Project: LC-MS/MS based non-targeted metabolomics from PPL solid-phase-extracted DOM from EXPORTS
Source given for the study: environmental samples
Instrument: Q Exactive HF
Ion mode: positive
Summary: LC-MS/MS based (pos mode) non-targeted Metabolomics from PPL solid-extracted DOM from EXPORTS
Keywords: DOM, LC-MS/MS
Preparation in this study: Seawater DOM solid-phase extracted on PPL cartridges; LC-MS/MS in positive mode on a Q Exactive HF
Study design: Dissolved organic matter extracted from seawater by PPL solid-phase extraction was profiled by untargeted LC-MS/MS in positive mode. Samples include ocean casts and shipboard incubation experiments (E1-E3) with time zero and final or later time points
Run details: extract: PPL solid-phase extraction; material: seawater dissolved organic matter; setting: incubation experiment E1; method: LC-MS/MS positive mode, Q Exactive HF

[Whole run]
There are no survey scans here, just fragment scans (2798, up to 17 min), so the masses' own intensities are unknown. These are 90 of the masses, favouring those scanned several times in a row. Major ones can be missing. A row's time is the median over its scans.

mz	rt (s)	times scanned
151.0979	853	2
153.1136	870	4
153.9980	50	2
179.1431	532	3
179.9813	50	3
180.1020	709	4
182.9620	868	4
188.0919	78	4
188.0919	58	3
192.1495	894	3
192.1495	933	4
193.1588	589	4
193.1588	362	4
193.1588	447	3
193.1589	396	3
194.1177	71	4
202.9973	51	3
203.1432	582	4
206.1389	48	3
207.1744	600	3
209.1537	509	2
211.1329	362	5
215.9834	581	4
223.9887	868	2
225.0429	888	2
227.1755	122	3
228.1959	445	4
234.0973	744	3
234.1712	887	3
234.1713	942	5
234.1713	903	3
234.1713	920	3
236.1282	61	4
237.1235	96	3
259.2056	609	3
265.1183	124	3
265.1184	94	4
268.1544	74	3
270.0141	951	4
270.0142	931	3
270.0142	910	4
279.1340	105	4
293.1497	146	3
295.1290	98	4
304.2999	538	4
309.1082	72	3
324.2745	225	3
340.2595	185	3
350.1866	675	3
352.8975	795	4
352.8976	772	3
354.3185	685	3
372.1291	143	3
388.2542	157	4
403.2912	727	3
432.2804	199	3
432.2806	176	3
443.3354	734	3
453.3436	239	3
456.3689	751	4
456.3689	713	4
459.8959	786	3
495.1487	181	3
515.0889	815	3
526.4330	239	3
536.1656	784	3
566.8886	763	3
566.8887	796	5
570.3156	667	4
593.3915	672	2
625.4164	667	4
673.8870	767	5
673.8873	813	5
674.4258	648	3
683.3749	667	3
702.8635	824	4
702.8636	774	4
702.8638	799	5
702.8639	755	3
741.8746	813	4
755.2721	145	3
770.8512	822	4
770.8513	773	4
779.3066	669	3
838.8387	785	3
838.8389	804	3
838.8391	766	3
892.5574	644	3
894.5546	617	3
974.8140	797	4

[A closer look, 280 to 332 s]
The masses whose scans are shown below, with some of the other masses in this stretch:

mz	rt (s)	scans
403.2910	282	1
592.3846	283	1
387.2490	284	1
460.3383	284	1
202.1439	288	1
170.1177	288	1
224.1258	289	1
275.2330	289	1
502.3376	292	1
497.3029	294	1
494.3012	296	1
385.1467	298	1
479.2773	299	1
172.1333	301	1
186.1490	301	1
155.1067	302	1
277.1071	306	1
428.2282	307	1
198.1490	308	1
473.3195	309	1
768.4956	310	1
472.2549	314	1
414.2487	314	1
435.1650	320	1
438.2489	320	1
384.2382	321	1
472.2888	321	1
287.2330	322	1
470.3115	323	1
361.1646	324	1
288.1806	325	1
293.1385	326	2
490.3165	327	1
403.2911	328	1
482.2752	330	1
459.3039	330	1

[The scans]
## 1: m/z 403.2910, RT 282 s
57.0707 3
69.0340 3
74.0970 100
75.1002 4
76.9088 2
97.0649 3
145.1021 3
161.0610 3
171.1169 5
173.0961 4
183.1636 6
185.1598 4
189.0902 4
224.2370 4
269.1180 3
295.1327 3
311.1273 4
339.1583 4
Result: Fragments with one fitting formula: 74.0970 C4H12N+. Formula candidates: C19H39N4O5+ 0.09.

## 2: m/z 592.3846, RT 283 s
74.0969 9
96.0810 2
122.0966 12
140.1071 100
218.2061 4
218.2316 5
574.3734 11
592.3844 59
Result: The ion is C33H54NO8+.
Peak formulas, by exact mass:
- m/z 592.3844 precursor
- m/z 140.1071 C8H14NO+
- m/z 122.0966 C8H12N+
- m/z 74.0969 C4H12N+

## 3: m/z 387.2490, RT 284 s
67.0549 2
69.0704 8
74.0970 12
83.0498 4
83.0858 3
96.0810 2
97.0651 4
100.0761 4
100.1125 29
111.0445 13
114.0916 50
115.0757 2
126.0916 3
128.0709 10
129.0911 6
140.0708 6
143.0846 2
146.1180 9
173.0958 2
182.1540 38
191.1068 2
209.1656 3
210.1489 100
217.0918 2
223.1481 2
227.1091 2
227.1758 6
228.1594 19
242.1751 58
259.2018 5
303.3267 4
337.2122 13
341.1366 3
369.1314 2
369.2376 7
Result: Ion C19H35N2O6+, likely [M+H]+ of C19H34N2O6; structure open.
Peak formulas, by exact mass:
- m/z 337.2122 C18H29N2O4+
- m/z 259.2018 C13H27N2O3+
- m/z 242.1751 C13H24NO3+
- m/z 228.1594 C12H22NO3+
- m/z 227.1758 C12H23N2O2+
- m/z 210.1489 C12H20NO2+
- m/z 182.1540 C11H20NO+
- m/z 146.1180 C7H16NO2+
- m/z 140.0708 C7H10NO2+
- m/z 129.0911 C7H13O2+
- m/z 128.0709 C6H10NO2+
- m/z 114.0916 C6H12NO+
- m/z 111.0445 C6H7O2+
- m/z 100.1125 C6H14N+
- m/z 83.0498 C5H7O+
- m/z 74.0970 C4H12N+
- m/z 69.0704 C5H9+

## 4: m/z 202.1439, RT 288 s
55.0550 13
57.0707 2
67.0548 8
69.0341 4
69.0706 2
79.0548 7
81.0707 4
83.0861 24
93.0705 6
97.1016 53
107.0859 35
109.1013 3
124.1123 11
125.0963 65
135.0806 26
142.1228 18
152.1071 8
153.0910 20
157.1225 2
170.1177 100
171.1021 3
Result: Ion C10H20NO3+, likely [M+H]+ of C10H19NO3; structure open. Class: Fatty Acyls.
Peak formulas, by exact mass:
- m/z 170.1177 C9H16NO2+
- m/z 153.0910 C9H13O2+
- m/z 152.1071 C9H14NO+
- m/z 142.1228 C8H16NO+
- m/z 135.0806 C9H11O+
- m/z 125.0963 C8H13O+
- m/z 124.1123 C8H14N+
- m/z 107.0859 C8H11+
- m/z 97.1016 C7H13+
- m/z 93.0705 C7H9+
- m/z 83.0861 C6H11+
- m/z 79.0548 C6H7+
- m/z 67.0548 C5H7+
- m/z 55.0550 C4H7+
Possible structures for C10H19NO3 [M+H]+ (probability):
- methyl 9-amino-9-oxononanoate, COC(=O)CCCCCCCC(N)=O 42%
- 10-amino-10-oxodecanoic acid, NC(=O)CCCCCCCCC(=O)O 3%
- 8-amino-3,6-dimethyl-8-oxooctanoic acid, CC(CCC(C)CC(=O)O)CC(N)=O 3%
- something else 52%

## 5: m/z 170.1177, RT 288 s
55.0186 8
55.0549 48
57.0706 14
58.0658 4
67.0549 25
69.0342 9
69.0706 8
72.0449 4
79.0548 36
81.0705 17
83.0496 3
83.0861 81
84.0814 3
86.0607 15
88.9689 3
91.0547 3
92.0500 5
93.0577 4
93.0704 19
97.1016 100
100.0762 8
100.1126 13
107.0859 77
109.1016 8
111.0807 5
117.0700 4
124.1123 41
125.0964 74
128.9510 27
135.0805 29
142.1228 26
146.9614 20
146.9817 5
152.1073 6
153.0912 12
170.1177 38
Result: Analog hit: Azelaic acid | O=C(O)CCCCCCCC(=O)O | [M+H-H2O]+ | delta -0.9840 | +HN -O. (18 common, 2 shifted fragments) That gives C9H16NO2+. Treat the relationship as a lead only.
Peak formulas, by exact mass:
- m/z 170.1177 precursor
- m/z 135.0805 C9H11O+
- m/z 125.0964 C8H13O+
- m/z 124.1123 C8H14N+
- m/z 111.0807 C7H11O+
- m/z 107.0859 C8H11+
- m/z 100.1126 C6H14N+
- m/z 97.1016 C7H13+
- m/z 93.0704 C7H9+
- m/z 91.0547 C7H7+
- m/z 86.0607 C4H8NO+
- m/z 83.0861 C6H11+
- m/z 83.0496 C5H7O+
- m/z 81.0705 C6H9+
- m/z 79.0548 C6H7+
- m/z 72.0449 C3H6NO+
- m/z 69.0706 C5H9+
- m/z 69.0342 C4H5O+
- m/z 67.0549 C5H7+
- m/z 58.0658 C3H8N+
- m/z 55.0549 C4H7+
- m/z 55.0186 C3H3O+

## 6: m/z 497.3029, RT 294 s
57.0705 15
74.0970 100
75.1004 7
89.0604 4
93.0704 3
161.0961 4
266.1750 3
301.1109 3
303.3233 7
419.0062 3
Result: Fragments with one fitting formula: 74.0970 C4H12N+, 57.0705 C4H9+.

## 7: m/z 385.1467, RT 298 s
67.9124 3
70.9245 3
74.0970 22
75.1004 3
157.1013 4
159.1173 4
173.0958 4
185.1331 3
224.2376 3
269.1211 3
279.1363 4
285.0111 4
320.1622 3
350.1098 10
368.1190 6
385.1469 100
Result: Precursor loses H2O + NH3 to 350.1098. Fragments with one fitting formula: 159.1173 C12H15+, 157.1013 C12H13+, 74.0970 C4H12N+.

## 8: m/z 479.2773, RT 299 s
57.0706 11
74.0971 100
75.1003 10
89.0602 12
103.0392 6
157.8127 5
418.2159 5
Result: Fragments with one fitting formula: 103.0392 C4H7O3+, 89.0602 C4H9O2+.

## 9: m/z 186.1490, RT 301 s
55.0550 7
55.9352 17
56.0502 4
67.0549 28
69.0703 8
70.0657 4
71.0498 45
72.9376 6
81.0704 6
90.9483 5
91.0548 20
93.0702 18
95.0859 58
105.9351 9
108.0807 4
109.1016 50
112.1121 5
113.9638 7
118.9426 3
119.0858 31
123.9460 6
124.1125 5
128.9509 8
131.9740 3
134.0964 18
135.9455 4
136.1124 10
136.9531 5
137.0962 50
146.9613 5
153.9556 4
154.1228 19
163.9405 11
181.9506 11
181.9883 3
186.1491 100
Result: Ion C10H20NO2+, likely [M+H]+ of C10H19NO2; structure open.
Peak formulas, by exact mass:
- m/z 186.1491 precursor
- m/z 154.1228 C9H16NO+
- m/z 137.0962 C9H13O+
- m/z 136.1124 C9H14N+
- m/z 134.0964 C9H12N+
- m/z 124.1125 C8H14N+
- m/z 119.0858 C9H11+
- m/z 112.1121 C7H14N+
- m/z 109.1016 C8H13+
- m/z 108.0807 C7H10N+
- m/z 95.0859 C7H11+
- m/z 93.0702 C7H9+
- m/z 91.0548 C7H7+
- m/z 81.0704 C6H9+
- m/z 71.0498 C4H7O+
- m/z 70.0657 C4H8N+
- m/z 69.0703 C5H9+
- m/z 67.0549 C5H7+
- m/z 56.0502 C3H6N+
- m/z 55.0550 C4H7+

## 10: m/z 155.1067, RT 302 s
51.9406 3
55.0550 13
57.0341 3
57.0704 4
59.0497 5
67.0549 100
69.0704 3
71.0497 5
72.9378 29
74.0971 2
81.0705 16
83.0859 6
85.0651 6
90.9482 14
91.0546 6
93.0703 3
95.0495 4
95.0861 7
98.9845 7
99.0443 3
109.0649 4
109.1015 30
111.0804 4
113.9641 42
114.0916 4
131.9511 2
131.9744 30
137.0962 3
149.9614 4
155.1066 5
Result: Ion C9H15O2+, likely [M+H]+ of C9H14O2; structure open.
Peak formulas, by exact mass:
- m/z 155.1066 precursor
- m/z 109.1015 C8H13+
- m/z 109.0649 C7H9O+
- m/z 95.0861 C7H11+
- m/z 95.0495 C6H7O+
- m/z 91.0546 C7H7+
- m/z 85.0651 C5H9O+
- m/z 83.0859 C6H11+
- m/z 81.0705 C6H9+
- m/z 71.0497 C4H7O+
- m/z 67.0549 C5H7+
- m/z 59.0497 C3H7O+
- m/z 55.0550 C4H7+

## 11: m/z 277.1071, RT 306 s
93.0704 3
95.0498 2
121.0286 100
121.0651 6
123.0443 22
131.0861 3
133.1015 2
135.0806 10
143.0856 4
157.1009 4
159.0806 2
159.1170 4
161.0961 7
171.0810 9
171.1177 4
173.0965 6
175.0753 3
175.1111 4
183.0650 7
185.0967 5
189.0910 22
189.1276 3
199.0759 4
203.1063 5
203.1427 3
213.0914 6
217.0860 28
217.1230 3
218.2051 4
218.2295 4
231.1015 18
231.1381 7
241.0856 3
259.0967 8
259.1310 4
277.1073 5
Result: Ion C15H17O5+, likely [M+H]+ of C15H16O5; structure open.
Peak formulas, by exact mass:
- m/z 277.1073 precursor
- m/z 259.0967 C15H15O4+
- m/z 231.1015 C14H15O3+
- m/z 217.0860 C13H13O3+
- m/z 213.0914 C14H13O2+
- m/z 203.1063 C13H15O2+
- m/z 189.0910 C12H13O2+
- m/z 185.0967 C13H13O+
- m/z 183.0650 C9H11O4+
- m/z 173.0965 C12H13O+
- m/z 171.0810 C12H11O+
- m/z 161.0961 C11H13O+
- m/z 159.1170 C12H15+
- m/z 135.0806 C9H11O+
- m/z 123.0443 C7H7O2+
- m/z 121.0651 C8H9O+
- m/z 121.0286 C7H5O2+

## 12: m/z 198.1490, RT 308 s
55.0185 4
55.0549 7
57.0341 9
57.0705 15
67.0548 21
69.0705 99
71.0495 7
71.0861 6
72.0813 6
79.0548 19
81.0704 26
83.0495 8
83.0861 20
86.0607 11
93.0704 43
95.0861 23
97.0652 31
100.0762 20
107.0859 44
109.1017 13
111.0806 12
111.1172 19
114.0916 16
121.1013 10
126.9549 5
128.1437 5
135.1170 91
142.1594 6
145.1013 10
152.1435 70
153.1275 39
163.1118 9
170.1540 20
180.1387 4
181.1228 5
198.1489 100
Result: The ion is C11H20NO2+.
Peak formulas, by exact mass:
- m/z 198.1489 precursor
- m/z 181.1228 C11H17O2+
- m/z 180.1387 C11H18NO+
- m/z 170.1540 C10H20NO+
- m/z 163.1118 C11H15O+
- m/z 153.1275 C10H17O+
- m/z 152.1435 C10H18N+
- m/z 145.1013 C11H13+
- m/z 142.1594 C9H20N+
- m/z 135.1170 C10H15+
- m/z 128.1437 C8H18N+
- m/z 121.1013 C9H13+
- m/z 114.0916 C6H12NO+
- m/z 111.1172 C8H15+
- m/z 111.0806 C7H11O+
- m/z 109.1017 C8H13+
- m/z 107.0859 C8H11+
- m/z 100.0762 C5H10NO+
- m/z 97.0652 C6H9O+
- m/z 95.0861 C7H11+
- m/z 93.0704 C7H9+
- m/z 86.0607 C4H8NO+
- m/z 83.0861 C6H11+
- m/z 83.0495 C5H7O+
- m/z 81.0704 C6H9+
- m/z 79.0548 C6H7+
- m/z 72.0813 C4H10N+
- m/z 71.0861 C5H11+
- m/z 71.0495 C4H7O+
- m/z 69.0705 C5H9+
- m/z 67.0548 C5H7+
- m/z 57.0705 C4H9+
- m/z 57.0341 C3H5O+
- m/z 55.0549 C4H7+
- m/z 55.0185 C3H3O+

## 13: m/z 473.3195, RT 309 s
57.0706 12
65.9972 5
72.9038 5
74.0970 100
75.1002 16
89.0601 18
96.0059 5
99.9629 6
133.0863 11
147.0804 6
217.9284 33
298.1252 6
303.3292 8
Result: Fragments with one fitting formula: 147.0804 C10H11O+, 133.0863 C6H13O3+, 89.0601 C4H9O2+, 74.0970 C4H12N+. Possible markers: 89.0601 (polyethylene glycol unit).

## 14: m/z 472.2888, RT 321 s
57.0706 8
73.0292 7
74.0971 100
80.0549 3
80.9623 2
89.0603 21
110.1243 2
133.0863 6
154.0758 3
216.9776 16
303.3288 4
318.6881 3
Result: Fragments with one fitting formula: 133.0863 C6H13O3+, 89.0603 C4H9O2+, 74.0971 C4H12N+. Possible markers: 89.0603 (polyethylene glycol unit).

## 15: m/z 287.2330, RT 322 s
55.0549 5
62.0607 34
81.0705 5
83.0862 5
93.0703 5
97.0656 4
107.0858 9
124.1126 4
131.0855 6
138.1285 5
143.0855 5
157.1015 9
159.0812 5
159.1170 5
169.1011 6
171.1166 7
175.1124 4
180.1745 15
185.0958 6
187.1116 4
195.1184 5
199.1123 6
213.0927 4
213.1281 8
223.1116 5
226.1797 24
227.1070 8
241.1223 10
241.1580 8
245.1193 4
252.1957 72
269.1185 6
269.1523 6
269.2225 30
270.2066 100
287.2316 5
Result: Ion C15H31N2O3+, likely [M+H]+ of C15H30N2O3; structure open.
Peak formulas, by exact mass:
- m/z 287.2316 precursor
- m/z 270.2066 C15H28NO3+
- m/z 269.2225 C15H29N2O2+
- m/z 252.1957 C15H26NO2+
- m/z 180.1745 C12H22N+
- m/z 159.1170 C12H15+
- m/z 157.1015 C12H13+
- m/z 143.0855 C11H11+
- m/z 138.1285 C9H16N+
- m/z 131.0855 C10H11+
- m/z 124.1126 C8H14N+
- m/z 107.0858 C8H11+
- m/z 93.0703 C7H9+
- m/z 83.0862 C6H11+
- m/z 81.0705 C6H9+
- m/z 62.0607 C2H8NO+
- m/z 55.0549 C4H7+
Possible structures for C15H30N2O3 [M+H]+ (probability):
- NC(=O)CCCCCCCCCCCC(=O)NCCO (in silico) 13%
- something else 87%

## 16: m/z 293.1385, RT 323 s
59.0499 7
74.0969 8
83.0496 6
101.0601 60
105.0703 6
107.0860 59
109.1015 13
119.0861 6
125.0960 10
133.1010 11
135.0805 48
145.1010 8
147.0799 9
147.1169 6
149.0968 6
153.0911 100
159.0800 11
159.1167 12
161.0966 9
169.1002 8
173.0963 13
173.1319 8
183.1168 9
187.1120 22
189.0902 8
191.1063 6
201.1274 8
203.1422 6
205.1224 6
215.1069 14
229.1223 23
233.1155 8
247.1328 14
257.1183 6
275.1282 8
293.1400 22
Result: The ion is C16H21O5+.
Peak formulas, by exact mass:
- m/z 293.1400 precursor
- m/z 275.1282 C16H19O4+
- m/z 257.1183 C16H17O3+
- m/z 247.1328 C15H19O3+
- m/z 229.1223 C15H17O2+
- m/z 215.1069 C14H15O2+
- m/z 205.1224 C13H17O2+
- m/z 201.1274 C14H17O+
- m/z 191.1063 C12H15O2+
- m/z 187.1120 C13H15O+
- m/z 183.1168 C14H15+
- m/z 173.0963 C12H13O+
- m/z 161.0966 C11H13O+
- m/z 159.1167 C12H15+
- m/z 159.0800 C11H11O+
- m/z 153.0911 C9H13O2+
- m/z 149.0968 C10H13O+
- m/z 147.1169 C11H15+
- m/z 147.0799 C10H11O+
- m/z 145.1010 C11H13+
- m/z 135.0805 C9H11O+
- m/z 133.1010 C10H13+
- m/z 125.0960 C8H13O+
- m/z 119.0861 C9H11+
- m/z 109.1015 C8H13+
- m/z 107.0860 C8H11+
- m/z 105.0703 C8H9+
- m/z 101.0601 C5H9O2+
- m/z 83.0496 C5H7O+
- m/z 59.0499 C3H7O+

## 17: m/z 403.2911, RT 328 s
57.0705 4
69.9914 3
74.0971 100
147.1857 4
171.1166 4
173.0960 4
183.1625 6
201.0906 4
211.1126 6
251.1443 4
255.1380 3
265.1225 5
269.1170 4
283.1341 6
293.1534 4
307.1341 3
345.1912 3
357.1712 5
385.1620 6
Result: Fragments with one fitting formula: 74.0971 C4H12N+. Formula candidates: C19H39N4O5+ 0.08.

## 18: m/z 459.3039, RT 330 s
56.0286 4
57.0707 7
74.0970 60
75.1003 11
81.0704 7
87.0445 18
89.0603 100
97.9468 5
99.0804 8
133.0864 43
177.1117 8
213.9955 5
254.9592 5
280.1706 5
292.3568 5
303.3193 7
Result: Fragments with one fitting formula: 133.0864 C6H13O3+, 99.0804 C6H11O+, 89.0603 C4H9O2+, 87.0445 C4H7O2+, 81.0704 C6H9+, 74.0970 C4H12N+. Possible markers: 133.0864 (polyethylene glycol unit), 89.0603 (polyethylene glycol unit). Formula candidates: C21H44N2NaO7+ 0.11.

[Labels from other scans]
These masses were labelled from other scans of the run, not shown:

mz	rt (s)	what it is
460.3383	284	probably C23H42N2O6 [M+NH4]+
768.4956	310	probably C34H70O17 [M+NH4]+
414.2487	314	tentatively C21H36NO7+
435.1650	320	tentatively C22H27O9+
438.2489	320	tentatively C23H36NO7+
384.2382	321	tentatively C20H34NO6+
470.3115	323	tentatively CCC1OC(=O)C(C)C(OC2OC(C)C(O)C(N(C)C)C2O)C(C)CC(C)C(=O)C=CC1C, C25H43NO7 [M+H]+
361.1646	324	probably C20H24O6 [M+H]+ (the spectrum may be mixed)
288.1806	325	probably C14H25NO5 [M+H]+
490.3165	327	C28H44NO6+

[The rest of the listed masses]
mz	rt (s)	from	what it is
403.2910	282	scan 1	unknown
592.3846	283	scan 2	C33H54NO8+
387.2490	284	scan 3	probably C19H34N2O6 [M+H]+
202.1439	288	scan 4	probably C10H19NO3 [M+H]+
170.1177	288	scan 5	C9H16NO2+
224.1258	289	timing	probably [M+Na]+ of the molecule that gives 202.1439 (C10H19NO3)
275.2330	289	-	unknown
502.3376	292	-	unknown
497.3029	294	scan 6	unknown
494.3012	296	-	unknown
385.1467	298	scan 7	unknown
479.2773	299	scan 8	unknown
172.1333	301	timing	probably [M+NH4]+ of the molecule that gives 155.1067 (C9H14O2)
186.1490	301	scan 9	probably C10H19NO2 [M+H]+
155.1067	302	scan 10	probably C9H14O2 [M+H]+
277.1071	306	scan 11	probably C15H16O5 [M+H]+
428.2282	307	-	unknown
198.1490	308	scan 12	C11H20NO2+
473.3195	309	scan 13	unknown
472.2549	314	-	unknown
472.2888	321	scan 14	unknown
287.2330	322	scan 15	probably C15H30N2O3 [M+H]+
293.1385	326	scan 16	C16H21O5+
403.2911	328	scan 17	unknown
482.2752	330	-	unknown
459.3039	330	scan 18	unknown

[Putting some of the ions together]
- At 288 s, 2 masses probably come from one molecule, C10H19NO3: 202.1439 [M+H]+ and 224.1258 [M+Na]+.
- At 302 s, 2 masses probably come from one molecule, C9H14O2: 155.1067 [M+H]+ and 172.1333 [M+NH4]+.